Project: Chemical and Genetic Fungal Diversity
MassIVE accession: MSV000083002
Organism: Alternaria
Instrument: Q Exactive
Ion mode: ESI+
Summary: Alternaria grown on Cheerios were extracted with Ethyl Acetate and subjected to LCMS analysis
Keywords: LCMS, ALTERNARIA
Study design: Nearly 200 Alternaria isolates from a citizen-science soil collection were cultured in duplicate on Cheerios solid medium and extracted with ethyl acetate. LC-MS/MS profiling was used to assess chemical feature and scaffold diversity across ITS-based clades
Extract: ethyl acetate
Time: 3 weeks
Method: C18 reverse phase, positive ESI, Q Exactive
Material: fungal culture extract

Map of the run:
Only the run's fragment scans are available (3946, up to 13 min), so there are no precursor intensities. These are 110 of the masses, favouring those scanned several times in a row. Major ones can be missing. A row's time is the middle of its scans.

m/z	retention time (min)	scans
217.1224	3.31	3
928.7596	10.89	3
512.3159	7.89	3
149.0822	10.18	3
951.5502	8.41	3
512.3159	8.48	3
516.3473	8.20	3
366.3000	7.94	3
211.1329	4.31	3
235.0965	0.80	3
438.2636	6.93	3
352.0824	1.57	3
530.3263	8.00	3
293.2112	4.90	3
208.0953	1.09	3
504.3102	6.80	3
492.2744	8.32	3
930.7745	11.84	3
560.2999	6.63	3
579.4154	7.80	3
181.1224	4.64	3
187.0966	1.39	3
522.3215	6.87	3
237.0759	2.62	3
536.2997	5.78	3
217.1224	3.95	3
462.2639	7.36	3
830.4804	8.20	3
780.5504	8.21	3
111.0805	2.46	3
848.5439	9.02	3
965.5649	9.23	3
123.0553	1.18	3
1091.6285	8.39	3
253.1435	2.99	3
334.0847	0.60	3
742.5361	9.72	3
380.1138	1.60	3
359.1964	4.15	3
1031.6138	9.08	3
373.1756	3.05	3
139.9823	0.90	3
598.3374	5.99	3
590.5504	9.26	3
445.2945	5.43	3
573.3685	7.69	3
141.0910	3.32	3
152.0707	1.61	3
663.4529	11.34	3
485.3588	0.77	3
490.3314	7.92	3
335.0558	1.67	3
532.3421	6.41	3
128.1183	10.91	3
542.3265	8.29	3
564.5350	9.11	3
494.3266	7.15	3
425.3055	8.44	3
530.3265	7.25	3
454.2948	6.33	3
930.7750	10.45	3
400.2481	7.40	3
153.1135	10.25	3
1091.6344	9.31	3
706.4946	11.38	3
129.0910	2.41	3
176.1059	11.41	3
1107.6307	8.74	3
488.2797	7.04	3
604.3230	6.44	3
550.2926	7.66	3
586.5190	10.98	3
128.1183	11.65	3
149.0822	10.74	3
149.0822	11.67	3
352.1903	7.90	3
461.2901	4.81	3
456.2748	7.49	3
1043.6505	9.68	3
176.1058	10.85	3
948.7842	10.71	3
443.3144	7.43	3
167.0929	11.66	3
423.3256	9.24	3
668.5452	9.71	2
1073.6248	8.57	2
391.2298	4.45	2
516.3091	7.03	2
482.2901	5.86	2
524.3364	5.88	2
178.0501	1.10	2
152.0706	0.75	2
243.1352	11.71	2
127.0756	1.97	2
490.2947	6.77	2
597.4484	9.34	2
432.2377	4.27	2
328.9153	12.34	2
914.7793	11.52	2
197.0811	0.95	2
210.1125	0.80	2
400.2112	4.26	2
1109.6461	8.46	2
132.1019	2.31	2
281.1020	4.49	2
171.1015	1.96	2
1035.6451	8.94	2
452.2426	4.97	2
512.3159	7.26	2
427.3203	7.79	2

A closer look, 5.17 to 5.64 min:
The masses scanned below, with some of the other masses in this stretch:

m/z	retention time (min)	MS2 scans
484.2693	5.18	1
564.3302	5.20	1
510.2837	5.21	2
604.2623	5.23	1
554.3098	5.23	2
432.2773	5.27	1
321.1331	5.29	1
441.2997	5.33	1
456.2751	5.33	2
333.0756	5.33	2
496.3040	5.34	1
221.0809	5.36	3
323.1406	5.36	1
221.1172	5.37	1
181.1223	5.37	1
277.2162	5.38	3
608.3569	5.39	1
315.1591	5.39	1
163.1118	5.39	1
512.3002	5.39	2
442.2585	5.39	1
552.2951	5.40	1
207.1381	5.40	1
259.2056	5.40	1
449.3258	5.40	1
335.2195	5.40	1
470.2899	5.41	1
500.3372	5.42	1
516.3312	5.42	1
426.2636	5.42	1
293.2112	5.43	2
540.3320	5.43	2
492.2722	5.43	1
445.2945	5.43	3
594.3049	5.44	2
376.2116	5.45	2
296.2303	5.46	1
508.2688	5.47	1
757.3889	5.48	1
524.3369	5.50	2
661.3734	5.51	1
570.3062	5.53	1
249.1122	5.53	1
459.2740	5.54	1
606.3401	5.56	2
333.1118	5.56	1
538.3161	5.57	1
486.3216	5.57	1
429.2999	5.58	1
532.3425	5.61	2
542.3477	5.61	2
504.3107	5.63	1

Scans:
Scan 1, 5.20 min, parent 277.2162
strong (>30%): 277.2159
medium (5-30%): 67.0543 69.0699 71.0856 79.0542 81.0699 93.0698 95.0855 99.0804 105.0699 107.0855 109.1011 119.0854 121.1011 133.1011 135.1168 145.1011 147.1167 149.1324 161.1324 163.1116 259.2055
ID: Ion formula C18H29O2+; adduct and structure open.
Peaks: 67.0543: C5H7+ | 69.0699: C5H9+ | 71.0856: C5H11+ | 79.0542: C6H7+ | 81.0699: C6H9+ | 93.0698: C7H9+ | 95.0855: C7H11+ | 99.0804: C6H11O+ | 105.0699: C8H9+ | 107.0855: C8H11+ | 109.1011: C8H13+ | 119.0854: C9H11+ | 145.1011: C11H13+ | 149.1324: C11H17+ | 161.1324: C12H17+ | 163.1116: C11H15O+ | 259.2055: C18H27O+ loss of H2O | 277.2159: C18H29O2+ (precursor)

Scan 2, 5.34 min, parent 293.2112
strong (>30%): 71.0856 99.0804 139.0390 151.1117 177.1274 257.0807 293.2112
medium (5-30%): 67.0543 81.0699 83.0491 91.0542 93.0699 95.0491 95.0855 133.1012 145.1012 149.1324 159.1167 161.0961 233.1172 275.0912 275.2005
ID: Ion formula C18H29O3+; adduct and structure open.
Peaks: 67.0543: C5H7+ | 71.0856: C5H11+ | 81.0699: C6H9+ | 83.0491: C5H7O+ | 91.0542: C7H7+ | 93.0699: C7H9+ | 95.0491: C6H7O+ | 95.0855: C7H11+ | 99.0804: C6H11O+ | 139.0390: C7H7O3+ | 145.1012: C11H13+ | 149.1324: C11H17+ | 151.1117: C10H15O+ | 159.1167: C12H15+ | 161.0961: C11H13O+ | 177.1274: C12H17O+ | 275.2005: C18H27O2+ loss of H2O | 293.2112: C18H29O3+ (precursor)

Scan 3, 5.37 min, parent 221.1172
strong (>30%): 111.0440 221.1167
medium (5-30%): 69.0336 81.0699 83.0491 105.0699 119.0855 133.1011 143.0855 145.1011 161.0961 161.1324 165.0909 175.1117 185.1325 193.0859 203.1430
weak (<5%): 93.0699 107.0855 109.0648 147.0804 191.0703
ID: Ion formula C13H17O3+; adduct and structure open.
Peaks: 69.0336: C4H5O+ | 81.0699: C6H9+ | 83.0491: C5H7O+ | 93.0699: C7H9+ | 105.0699: C8H9+ | 107.0855: C8H11+ | 109.0648: C7H9O+ | 111.0440: C6H7O2+ | 119.0855: C9H11+ | 143.0855: C11H11+ loss of C2H6O3 | 145.1011: C11H13+ loss of C2H4O3 | 147.0804: C10H11O+ loss of C3H6O2 | 161.0961: C11H13O+ loss of C2H4O2 | 165.0909: C10H13O2+ loss of C3H4O | 175.1117: C12H15O+ loss of CH2O2 | 191.0703: C11H11O3+ loss of C2H6 | 193.0859: C11H13O3+ loss of C2H4 | 221.1167: C13H17O3+ (precursor)

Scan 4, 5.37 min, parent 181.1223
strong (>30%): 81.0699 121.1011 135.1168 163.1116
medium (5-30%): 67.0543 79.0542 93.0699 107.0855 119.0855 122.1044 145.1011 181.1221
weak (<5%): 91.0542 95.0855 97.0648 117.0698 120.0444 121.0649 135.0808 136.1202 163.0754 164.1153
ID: Likely formula C11H16O2 ([M+H]+, ion C11H17O2+).
Peaks: 67.0543: C5H7+ | 79.0542: C6H7+ | 81.0699: C6H9+ | 93.0699: C7H9+ loss of C4H8O2 | 95.0855: C7H11+ loss of C4H6O2 | 107.0855: C8H11+ loss of C3H6O2 | 119.0855: C9H11+ loss of C2H6O2 | 121.0649: C8H9O+ loss of C3H8O | 145.1011: C11H13+ loss of 2 H2O | 163.1116: C11H15O+ loss of H2O | 181.1221: C11H17O2+ (precursor)

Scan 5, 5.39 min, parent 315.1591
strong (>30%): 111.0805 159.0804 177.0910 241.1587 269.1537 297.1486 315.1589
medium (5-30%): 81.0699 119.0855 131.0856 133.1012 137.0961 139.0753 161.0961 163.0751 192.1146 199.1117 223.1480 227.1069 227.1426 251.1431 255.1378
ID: Ion formula C19H23O4+; adduct and structure open.
Peaks: 81.0699: C6H9+ | 111.0805: C7H11O+ | 119.0855: C9H11+ | 131.0856: C10H11+ | 137.0961: C9H13O+ | 139.0753: C8H11O2+ | 159.0804: C11H11O+ | 161.0961: C11H13O+ | 163.0751: C10H11O2+ | 177.0910: C11H13O2+ | 192.1146: C12H16O2+• | 199.1117: C14H15O+ | 223.1480: C17H19+ loss of C2H4O4 | 227.1069: C15H15O2+ loss of C4H8O2 | 227.1426: C16H19O+ loss of C3H4O3 | 241.1587: C17H21O+ loss of C2H2O3 | 251.1431: C18H19O+ loss of CH2O2 + H2O | 255.1378: C17H19O2+ loss of C2H4O2 | 269.1537: C18H21O2+ loss of CH2O2 | 297.1486: C19H21O3+ loss of H2O | 315.1589: C19H23O4+ (precursor)

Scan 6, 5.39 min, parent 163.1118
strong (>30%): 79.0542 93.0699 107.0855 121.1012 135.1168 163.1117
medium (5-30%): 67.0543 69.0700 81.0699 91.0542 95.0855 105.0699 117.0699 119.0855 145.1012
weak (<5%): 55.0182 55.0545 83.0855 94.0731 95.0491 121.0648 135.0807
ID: Elutes with scan 4, and together they fit one molecule, C11H16O2, as [M+H]+ there and [M+H-H2O]+ here. The ion is then C11H15O+.
Peaks: 55.0545: C4H7+ | 67.0543: C5H7+ loss of C6H8O | 69.0700: C5H9+ loss of C6H6O | 79.0542: C6H7+ loss of C5H8O | 81.0699: C6H9+ loss of C5H6O | 83.0855: C6H11+ loss of C5H4O | 91.0542: C7H7+ loss of C4H8O | 93.0699: C7H9+ loss of C4H6O | 95.0491: C6H7O+ loss of C5H8 | 95.0855: C7H11+ loss of C4H4O | 105.0699: C8H9+ loss of C3H6O | 107.0855: C8H11+ loss of C3H4O | 117.0699: C9H9+ loss of C2H6O | 119.0855: C9H11+ loss of C2H4O | 121.0648: C8H9O+ loss of C3H6 | 135.0807: C9H11O+ loss of C2H4 | 145.1012: C11H13+ loss of H2O | 163.1117: C11H15O+ (precursor)

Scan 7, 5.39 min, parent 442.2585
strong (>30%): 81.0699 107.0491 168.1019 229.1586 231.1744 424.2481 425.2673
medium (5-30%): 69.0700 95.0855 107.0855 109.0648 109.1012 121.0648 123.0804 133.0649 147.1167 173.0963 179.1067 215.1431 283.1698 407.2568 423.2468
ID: Ion formula C26H36NO5+; adduct and structure open.
Peaks: 69.0700: C5H9+ | 81.0699: C6H9+ | 95.0855: C7H11+ | 107.0491: C7H7O+ | 107.0855: C8H11+ | 109.0648: C7H9O+ | 109.1012: C8H13+ | 121.0648: C8H9O+ | 123.0804: C8H11O+ | 133.0649: C9H9O+ | 168.1019: C9H14NO2+ | 173.0963: C12H13O+ | 179.1067: C11H15O2+ | 215.1431: C15H19O+ | 229.1586: C16H21O+ | 231.1744: C16H23O+ | 283.1698: C19H23O2+ | 424.2481: C26H34NO4+ loss of H2O

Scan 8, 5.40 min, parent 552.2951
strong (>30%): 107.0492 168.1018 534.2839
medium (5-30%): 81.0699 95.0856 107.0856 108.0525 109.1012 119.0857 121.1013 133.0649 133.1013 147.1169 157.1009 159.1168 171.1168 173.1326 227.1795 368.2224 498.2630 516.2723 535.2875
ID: Best ion formula, uncertain: C32H42NO7+.
Peaks: 81.0699: C6H9+ | 95.0856: C7H11+ | 107.0492: C7H7O+ | 107.0856: C8H11+ | 109.1012: C8H13+ | 119.0857: C9H11+ | 133.0649: C9H9O+ | 157.1009: C12H13+ | 159.1168: C12H15+ | 168.1018: C9H14NO2+ | 171.1168: C13H15+ | 173.1326: C13H17+ | 227.1795: C17H23+ | 368.2224: C23H30NO3+ | 498.2630: C32H36NO4+ loss of 3 H2O | 534.2839: C32H40NO6+ loss of H2O

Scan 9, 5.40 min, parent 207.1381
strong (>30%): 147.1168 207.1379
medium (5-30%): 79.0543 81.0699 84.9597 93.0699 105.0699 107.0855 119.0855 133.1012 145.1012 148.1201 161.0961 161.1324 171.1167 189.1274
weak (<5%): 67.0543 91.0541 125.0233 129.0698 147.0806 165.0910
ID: Ion formula C13H19O2+; adduct and structure open.
Peaks: 67.0543: C5H7+ | 79.0543: C6H7+ | 81.0699: C6H9+ | 91.0541: C7H7+ | 93.0699: C7H9+ | 105.0699: C8H9+ | 107.0855: C8H11+ | 119.0855: C9H11+ loss of C4H8O2 | 145.1012: C11H13+ loss of C2H6O2 | 147.0806: C10H11O+ loss of C3H8O | 161.0961: C11H13O+ loss of C2H6O | 161.1324: C12H17+ loss of CH2O2 | 171.1167: C13H15+ loss of 2 H2O | 189.1274: C13H17O+ loss of H2O | 207.1379: C13H19O2+ (precursor)

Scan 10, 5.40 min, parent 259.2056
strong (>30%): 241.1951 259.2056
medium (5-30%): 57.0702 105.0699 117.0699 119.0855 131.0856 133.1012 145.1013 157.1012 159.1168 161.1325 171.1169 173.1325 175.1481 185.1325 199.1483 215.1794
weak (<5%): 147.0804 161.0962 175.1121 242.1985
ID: Ion formula C18H27O+; adduct and structure open. Class: Fatty Acyls.
Peaks: 57.0702: C4H9+ | 105.0699: C8H9+ | 117.0699: C9H9+ | 119.0855: C9H11+ | 131.0856: C10H11+ | 145.1013: C11H13+ | 147.0804: C10H11O+ | 157.1012: C12H13+ | 159.1168: C12H15+ | 161.0962: C11H13O+ loss of C7H14 | 161.1325: C12H17+ loss of C6H10O | 171.1169: C13H15+ loss of C5H12O | 173.1325: C13H17+ loss of C5H10O | 175.1121: C12H15O+ loss of C6H12 | 175.1481: C13H19+ loss of C5H8O | 185.1325: C14H17+ loss of C4H10O | 199.1483: C15H19+ loss of C3H8O | 215.1794: C16H23+ loss of C2H4O | 241.1951: C18H25+ loss of H2O | 259.2056: C18H27O+ (precursor)

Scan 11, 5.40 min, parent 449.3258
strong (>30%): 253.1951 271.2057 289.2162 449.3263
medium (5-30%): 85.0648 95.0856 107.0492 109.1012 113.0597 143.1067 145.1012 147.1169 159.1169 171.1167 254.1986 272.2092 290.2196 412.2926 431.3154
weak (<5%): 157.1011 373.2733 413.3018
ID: Likely formula C27H44O5 ([M+H]+, ion C27H45O5+). Class: Steroids and steroid derivatives.
Peaks: 85.0648: C5H9O+ | 95.0856: C7H11+ | 107.0492: C7H7O+ | 109.1012: C8H13+ | 113.0597: C6H9O2+ | 143.1067: C8H15O2+ | 145.1012: C11H13+ | 157.1011: C12H13+ | 159.1169: C12H15+ | 171.1167: C13H15+ | 271.2057: C19H27O+ | 289.2162: C19H29O2+ | 373.2733: C24H37O3+ loss of C3H8O2 | 431.3154: C27H43O4+ loss of H2O | 449.3263: C27H45O5+ (precursor)

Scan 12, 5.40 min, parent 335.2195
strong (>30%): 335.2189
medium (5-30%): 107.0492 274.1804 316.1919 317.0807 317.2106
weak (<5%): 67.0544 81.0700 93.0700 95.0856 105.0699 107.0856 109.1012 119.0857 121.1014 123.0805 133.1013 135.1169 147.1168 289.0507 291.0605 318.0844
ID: Likely formula C18H32O4 ([M+Na]+, ion C18H32NaO4+). A better scan would help confirm this.
Peaks: 67.0544: C5H7+ | 81.0700: C6H9+ | 93.0700: C7H9+ | 95.0856: C7H11+ | 105.0699: C8H9+ | 107.0492: C7H7O+ | 107.0856: C8H11+ | 109.1012: C8H13+ | 119.0857: C9H11+ | 123.0805: C8H11O+ | 335.2189: C18H32NaO4+ (precursor)

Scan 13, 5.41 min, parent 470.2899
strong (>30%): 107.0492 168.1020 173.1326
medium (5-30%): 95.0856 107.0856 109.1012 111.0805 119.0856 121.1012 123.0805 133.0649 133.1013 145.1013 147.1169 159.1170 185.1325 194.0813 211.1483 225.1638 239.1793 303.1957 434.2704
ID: Ion formula C28H40NO5+; adduct and structure open.
Peaks: 95.0856: C7H11+ | 107.0492: C7H7O+ | 107.0856: C8H11+ | 109.1012: C8H13+ | 111.0805: C7H11O+ | 119.0856: C9H11+ | 123.0805: C8H11O+ | 133.0649: C9H9O+ | 145.1013: C11H13+ | 159.1170: C12H15+ | 168.1020: C9H14NO2+ | 173.1326: C13H17+ | 185.1325: C14H17+ | 194.0813: C10H12NO3+ | 211.1483: C16H19+ | 225.1638: C17H21+ | 239.1793: C18H23+ | 303.1957: C19H27O3+ | 434.2704: C28H36NO3+ loss of 2 H2O

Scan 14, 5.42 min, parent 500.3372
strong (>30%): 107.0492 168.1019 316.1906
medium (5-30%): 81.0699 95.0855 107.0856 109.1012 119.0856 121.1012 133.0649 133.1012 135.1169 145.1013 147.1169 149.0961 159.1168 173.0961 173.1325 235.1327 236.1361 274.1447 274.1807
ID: Best ion formula, uncertain: C30H46NO5+.
Peaks: 81.0699: C6H9+ | 95.0855: C7H11+ | 107.0492: C7H7O+ | 107.0856: C8H11+ | 109.1012: C8H13+ | 119.0856: C9H11+ | 133.0649: C9H9O+ | 145.1013: C11H13+ | 149.0961: C10H13O+ | 159.1168: C12H15+ | 168.1019: C9H14NO2+ | 173.0961: C12H13O+ | 173.1325: C13H17+ | 235.1327: C14H19O3+ | 274.1447: C16H20NO3+ | 274.1807: C17H24NO2+ | 316.1906: C19H26NO3+

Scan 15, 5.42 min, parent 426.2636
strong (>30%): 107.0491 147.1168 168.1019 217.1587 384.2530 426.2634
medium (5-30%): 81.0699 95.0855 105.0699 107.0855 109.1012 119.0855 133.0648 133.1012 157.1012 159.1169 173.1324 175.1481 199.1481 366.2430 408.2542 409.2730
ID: Ion formula C26H36NO4+; adduct and structure open.
Peaks: 81.0699: C6H9+ | 95.0855: C7H11+ | 105.0699: C8H9+ | 107.0491: C7H7O+ | 107.0855: C8H11+ | 109.1012: C8H13+ | 119.0855: C9H11+ | 133.0648: C9H9O+ | 157.1012: C12H13+ | 159.1169: C12H15+ | 168.1019: C9H14NO2+ | 173.1324: C13H17+ | 175.1481: C13H19+ | 199.1481: C15H19+ | 217.1587: C15H21O+ | 366.2430: C24H32NO2+ loss of C2H4O2 | 384.2530: C24H34NO3+ loss of C2H2O | 408.2542: C26H34NO3+ loss of H2O | 426.2634: C26H36NO4+ (precursor)

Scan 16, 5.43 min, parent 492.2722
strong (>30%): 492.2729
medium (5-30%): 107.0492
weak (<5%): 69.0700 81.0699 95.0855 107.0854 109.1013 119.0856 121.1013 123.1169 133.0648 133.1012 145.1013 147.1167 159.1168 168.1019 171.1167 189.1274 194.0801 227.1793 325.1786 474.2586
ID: Likely formula C28H39NO5 ([M+Na]+, ion C28H39NNaO5+). Another ion of the same compound would help confirm this.
Peaks: 69.0700: C5H9+ | 81.0699: C6H9+ | 95.0855: C7H11+ | 107.0492: C7H7O+ | 107.0854: C8H11+ | 109.1013: C8H13+ | 119.0856: C9H11+ | 123.1169: C9H15+ | 133.0648: C9H9O+ | 145.1013: C11H13+ | 159.1168: C12H15+ | 168.1019: C9H14NO2+ | 171.1167: C13H15+ | 189.1274: C13H17O+ | 227.1793: C17H23+ | 492.2729: C28H39NNaO5+ (precursor)

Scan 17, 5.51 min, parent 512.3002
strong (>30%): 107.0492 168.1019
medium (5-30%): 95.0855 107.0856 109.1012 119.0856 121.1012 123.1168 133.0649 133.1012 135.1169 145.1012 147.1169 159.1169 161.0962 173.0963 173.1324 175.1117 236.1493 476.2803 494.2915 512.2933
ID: Best ion formula, uncertain: C30H42NO6+.
Peaks: 95.0855: C7H11+ | 107.0492: C7H7O+ | 107.0856: C8H11+ | 109.1012: C8H13+ | 119.0856: C9H11+ | 123.1168: C9H15+ | 133.0649: C9H9O+ | 145.1012: C11H13+ | 159.1169: C12H15+ | 161.0962: C11H13O+ | 168.1019: C9H14NO2+ | 173.0963: C12H13O+ | 173.1324: C13H17+ | 175.1117: C12H15O+ | 236.1493: C10H22NO5+ | 476.2803: C30H38NO4+ loss of 2 H2O | 494.2915: C30H40NO5+ loss of H2O

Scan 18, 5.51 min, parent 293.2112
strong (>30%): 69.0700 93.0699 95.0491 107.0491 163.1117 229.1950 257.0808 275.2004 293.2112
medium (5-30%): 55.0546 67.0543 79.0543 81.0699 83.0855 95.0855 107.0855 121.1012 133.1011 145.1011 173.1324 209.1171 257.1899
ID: Ion formula C18H29O3+; adduct and structure open.
Peaks: 55.0546: C4H7+ | 67.0543: C5H7+ | 69.0700: C5H9+ | 79.0543: C6H7+ | 81.0699: C6H9+ | 83.0855: C6H11+ | 93.0699: C7H9+ | 95.0491: C6H7O+ | 95.0855: C7H11+ | 107.0491: C7H7O+ | 107.0855: C8H11+ | 145.1011: C11H13+ | 163.1117: C11H15O+ | 173.1324: C13H17+ | 209.1171: C12H17O3+ loss of C6H12 | 229.1950: C17H25+ loss of CH2O2 + H2O | 257.1899: C18H25O+ loss of 2 H2O | 275.2004: C18H27O2+ loss of H2O | 293.2112: C18H29O3+ (precursor)

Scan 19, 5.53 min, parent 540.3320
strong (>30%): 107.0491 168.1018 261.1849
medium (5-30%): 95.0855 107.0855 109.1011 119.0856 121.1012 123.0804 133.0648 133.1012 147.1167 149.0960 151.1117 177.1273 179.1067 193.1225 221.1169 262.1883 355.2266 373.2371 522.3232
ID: Best ion formula, uncertain: C32H46NO6+.
Peaks: 95.0855: C7H11+ | 107.0491: C7H7O+ | 107.0855: C8H11+ | 109.1011: C8H13+ | 119.0856: C9H11+ | 123.0804: C8H11O+ | 133.0648: C9H9O+ | 149.0960: C10H13O+ | 151.1117: C10H15O+ | 168.1018: C9H14NO2+ | 177.1273: C12H17O+ | 179.1067: C11H15O2+ | 193.1225: C12H17O2+ | 221.1169: C13H17O3+ | 261.1849: C17H25O2+ | 355.2266: C23H31O3+ | 373.2371: C23H33O4+ | 522.3232: C32H44NO5+ loss of H2O

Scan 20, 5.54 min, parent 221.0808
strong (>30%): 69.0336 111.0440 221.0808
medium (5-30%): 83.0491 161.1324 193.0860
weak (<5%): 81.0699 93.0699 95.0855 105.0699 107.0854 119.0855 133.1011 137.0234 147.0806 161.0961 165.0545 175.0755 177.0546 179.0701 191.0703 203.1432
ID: Ion formula C12H13O4+; adduct and structure open.
Peaks: 69.0336: C4H5O+ | 83.0491: C5H7O+ | 105.0699: C8H9+ | 111.0440: C6H7O2+ | 119.0855: C9H11+ | 137.0234: C7H5O3+ loss of C5H8O | 165.0545: C9H9O3+ loss of C3H4O | 175.0755: C11H11O2+ loss of CH2O2 | 177.0546: C10H9O3+ loss of C2H4O | 191.0703: C11H11O3+ loss of CH2O | 193.0860: C11H13O3+ loss of CO | 221.0808: C12H13O4+ (precursor)

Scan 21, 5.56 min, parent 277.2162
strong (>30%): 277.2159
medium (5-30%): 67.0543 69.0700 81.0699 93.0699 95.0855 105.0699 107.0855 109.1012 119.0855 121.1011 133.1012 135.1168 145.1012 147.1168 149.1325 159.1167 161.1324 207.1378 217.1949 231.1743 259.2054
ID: Ion formula C18H29O2+; adduct and structure open.
Peaks: 67.0543: C5H7+ | 69.0700: C5H9+ | 81.0699: C6H9+ | 93.0699: C7H9+ | 95.0855: C7H11+ | 105.0699: C8H9+ | 107.0855: C8H11+ | 109.1012: C8H13+ | 119.0855: C9H11+ | 145.1012: C11H13+ | 149.1325: C11H17+ | 159.1167: C12H15+ | 161.1324: C12H17+ | 207.1378: C13H19O2+ loss of C5H10 | 217.1949: C16H25+ loss of C2H4O2 | 231.1743: C16H23O+ loss of C2H6O | 259.2054: C18H27O+ loss of H2O | 277.2159: C18H29O2+ (precursor)

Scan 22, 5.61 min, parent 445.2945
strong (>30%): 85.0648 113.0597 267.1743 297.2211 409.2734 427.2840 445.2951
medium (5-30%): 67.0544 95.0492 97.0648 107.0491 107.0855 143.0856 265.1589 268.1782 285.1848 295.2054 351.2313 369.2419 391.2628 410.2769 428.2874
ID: Ion formula C27H41O5+; adduct and structure open.
Peaks: 67.0544: C5H7+ | 85.0648: C5H9O+ | 95.0492: C6H7O+ | 97.0648: C6H9O+ | 107.0491: C7H7O+ | 107.0855: C8H11+ | 113.0597: C6H9O2+ | 143.0856: C11H11+ | 267.1743: C19H23O+ | 285.1848: C19H25O2+ | 295.2054: C21H27O+ | 297.2211: C21H29O+ | 351.2313: C24H31O2+ | 369.2419: C24H33O3+ loss of C3H8O2 | 391.2628: C27H35O2+ loss of 3 H2O | 409.2734: C27H37O3+ loss of 2 H2O | 427.2840: C27H39O4+ loss of H2O | 445.2951: C27H41O5+ (precursor)

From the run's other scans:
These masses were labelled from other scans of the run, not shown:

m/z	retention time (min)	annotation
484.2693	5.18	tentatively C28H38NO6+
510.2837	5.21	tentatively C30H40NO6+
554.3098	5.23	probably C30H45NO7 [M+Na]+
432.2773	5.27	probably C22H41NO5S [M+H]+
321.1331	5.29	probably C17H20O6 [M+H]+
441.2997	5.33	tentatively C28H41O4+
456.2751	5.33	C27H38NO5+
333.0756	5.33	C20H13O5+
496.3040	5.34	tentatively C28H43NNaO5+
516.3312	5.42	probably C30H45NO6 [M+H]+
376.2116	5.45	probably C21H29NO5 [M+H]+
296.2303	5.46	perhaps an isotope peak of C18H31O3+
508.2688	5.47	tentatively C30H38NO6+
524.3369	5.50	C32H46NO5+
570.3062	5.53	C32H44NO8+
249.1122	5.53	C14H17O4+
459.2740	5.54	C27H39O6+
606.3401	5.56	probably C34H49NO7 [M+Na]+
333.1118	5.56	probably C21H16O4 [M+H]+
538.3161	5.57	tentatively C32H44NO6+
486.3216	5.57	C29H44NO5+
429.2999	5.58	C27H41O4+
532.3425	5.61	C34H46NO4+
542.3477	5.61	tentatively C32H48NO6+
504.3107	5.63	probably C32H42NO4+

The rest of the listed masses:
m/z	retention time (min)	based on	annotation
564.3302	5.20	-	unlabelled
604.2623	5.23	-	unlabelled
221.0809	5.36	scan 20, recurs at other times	C12H13O4+ (perhaps background, or a peak's tail)
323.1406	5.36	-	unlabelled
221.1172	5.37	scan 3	C13H17O3+
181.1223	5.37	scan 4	probably C11H16O2 [M+H]+
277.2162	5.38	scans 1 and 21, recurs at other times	C18H29O2+ (perhaps background, or a peak's tail)
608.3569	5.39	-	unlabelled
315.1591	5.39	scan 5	C19H23O4+
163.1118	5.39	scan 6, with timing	probably [M+H-H2O]+ of the molecule that gives 181.1223 (C11H16O2)
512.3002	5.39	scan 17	tentatively C30H42NO6+
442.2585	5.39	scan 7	C26H36NO5+
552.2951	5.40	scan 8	tentatively C32H42NO7+
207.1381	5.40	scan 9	C13H19O2+
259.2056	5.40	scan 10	C18H27O+
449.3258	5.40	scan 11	probably C27H44O5 [M+H]+
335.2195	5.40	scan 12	probably C18H32O4 [M+Na]+
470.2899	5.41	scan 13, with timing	probably [M+H]+ of the molecule that gives 492.2722 (C28H39NO5)
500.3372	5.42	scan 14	tentatively C30H46NO5+
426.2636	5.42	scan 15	C26H36NO4+
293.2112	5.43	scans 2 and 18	C18H29O3+
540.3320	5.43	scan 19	tentatively C32H46NO6+
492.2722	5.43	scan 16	probably C28H39NO5 [M+Na]+
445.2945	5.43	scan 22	C27H41O5+
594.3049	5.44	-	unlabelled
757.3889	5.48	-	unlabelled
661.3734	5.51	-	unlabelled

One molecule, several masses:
- At 5.37 min, 2 masses probably come from one molecule, C11H16O2: 181.1223 [M+H]+ and 163.1118 [M+H-H2O]+.
- At 5.43 min, 2 masses probably come from one molecule, C28H39NO5: 492.2722 [M+Na]+ and 470.2899 [M+H]+.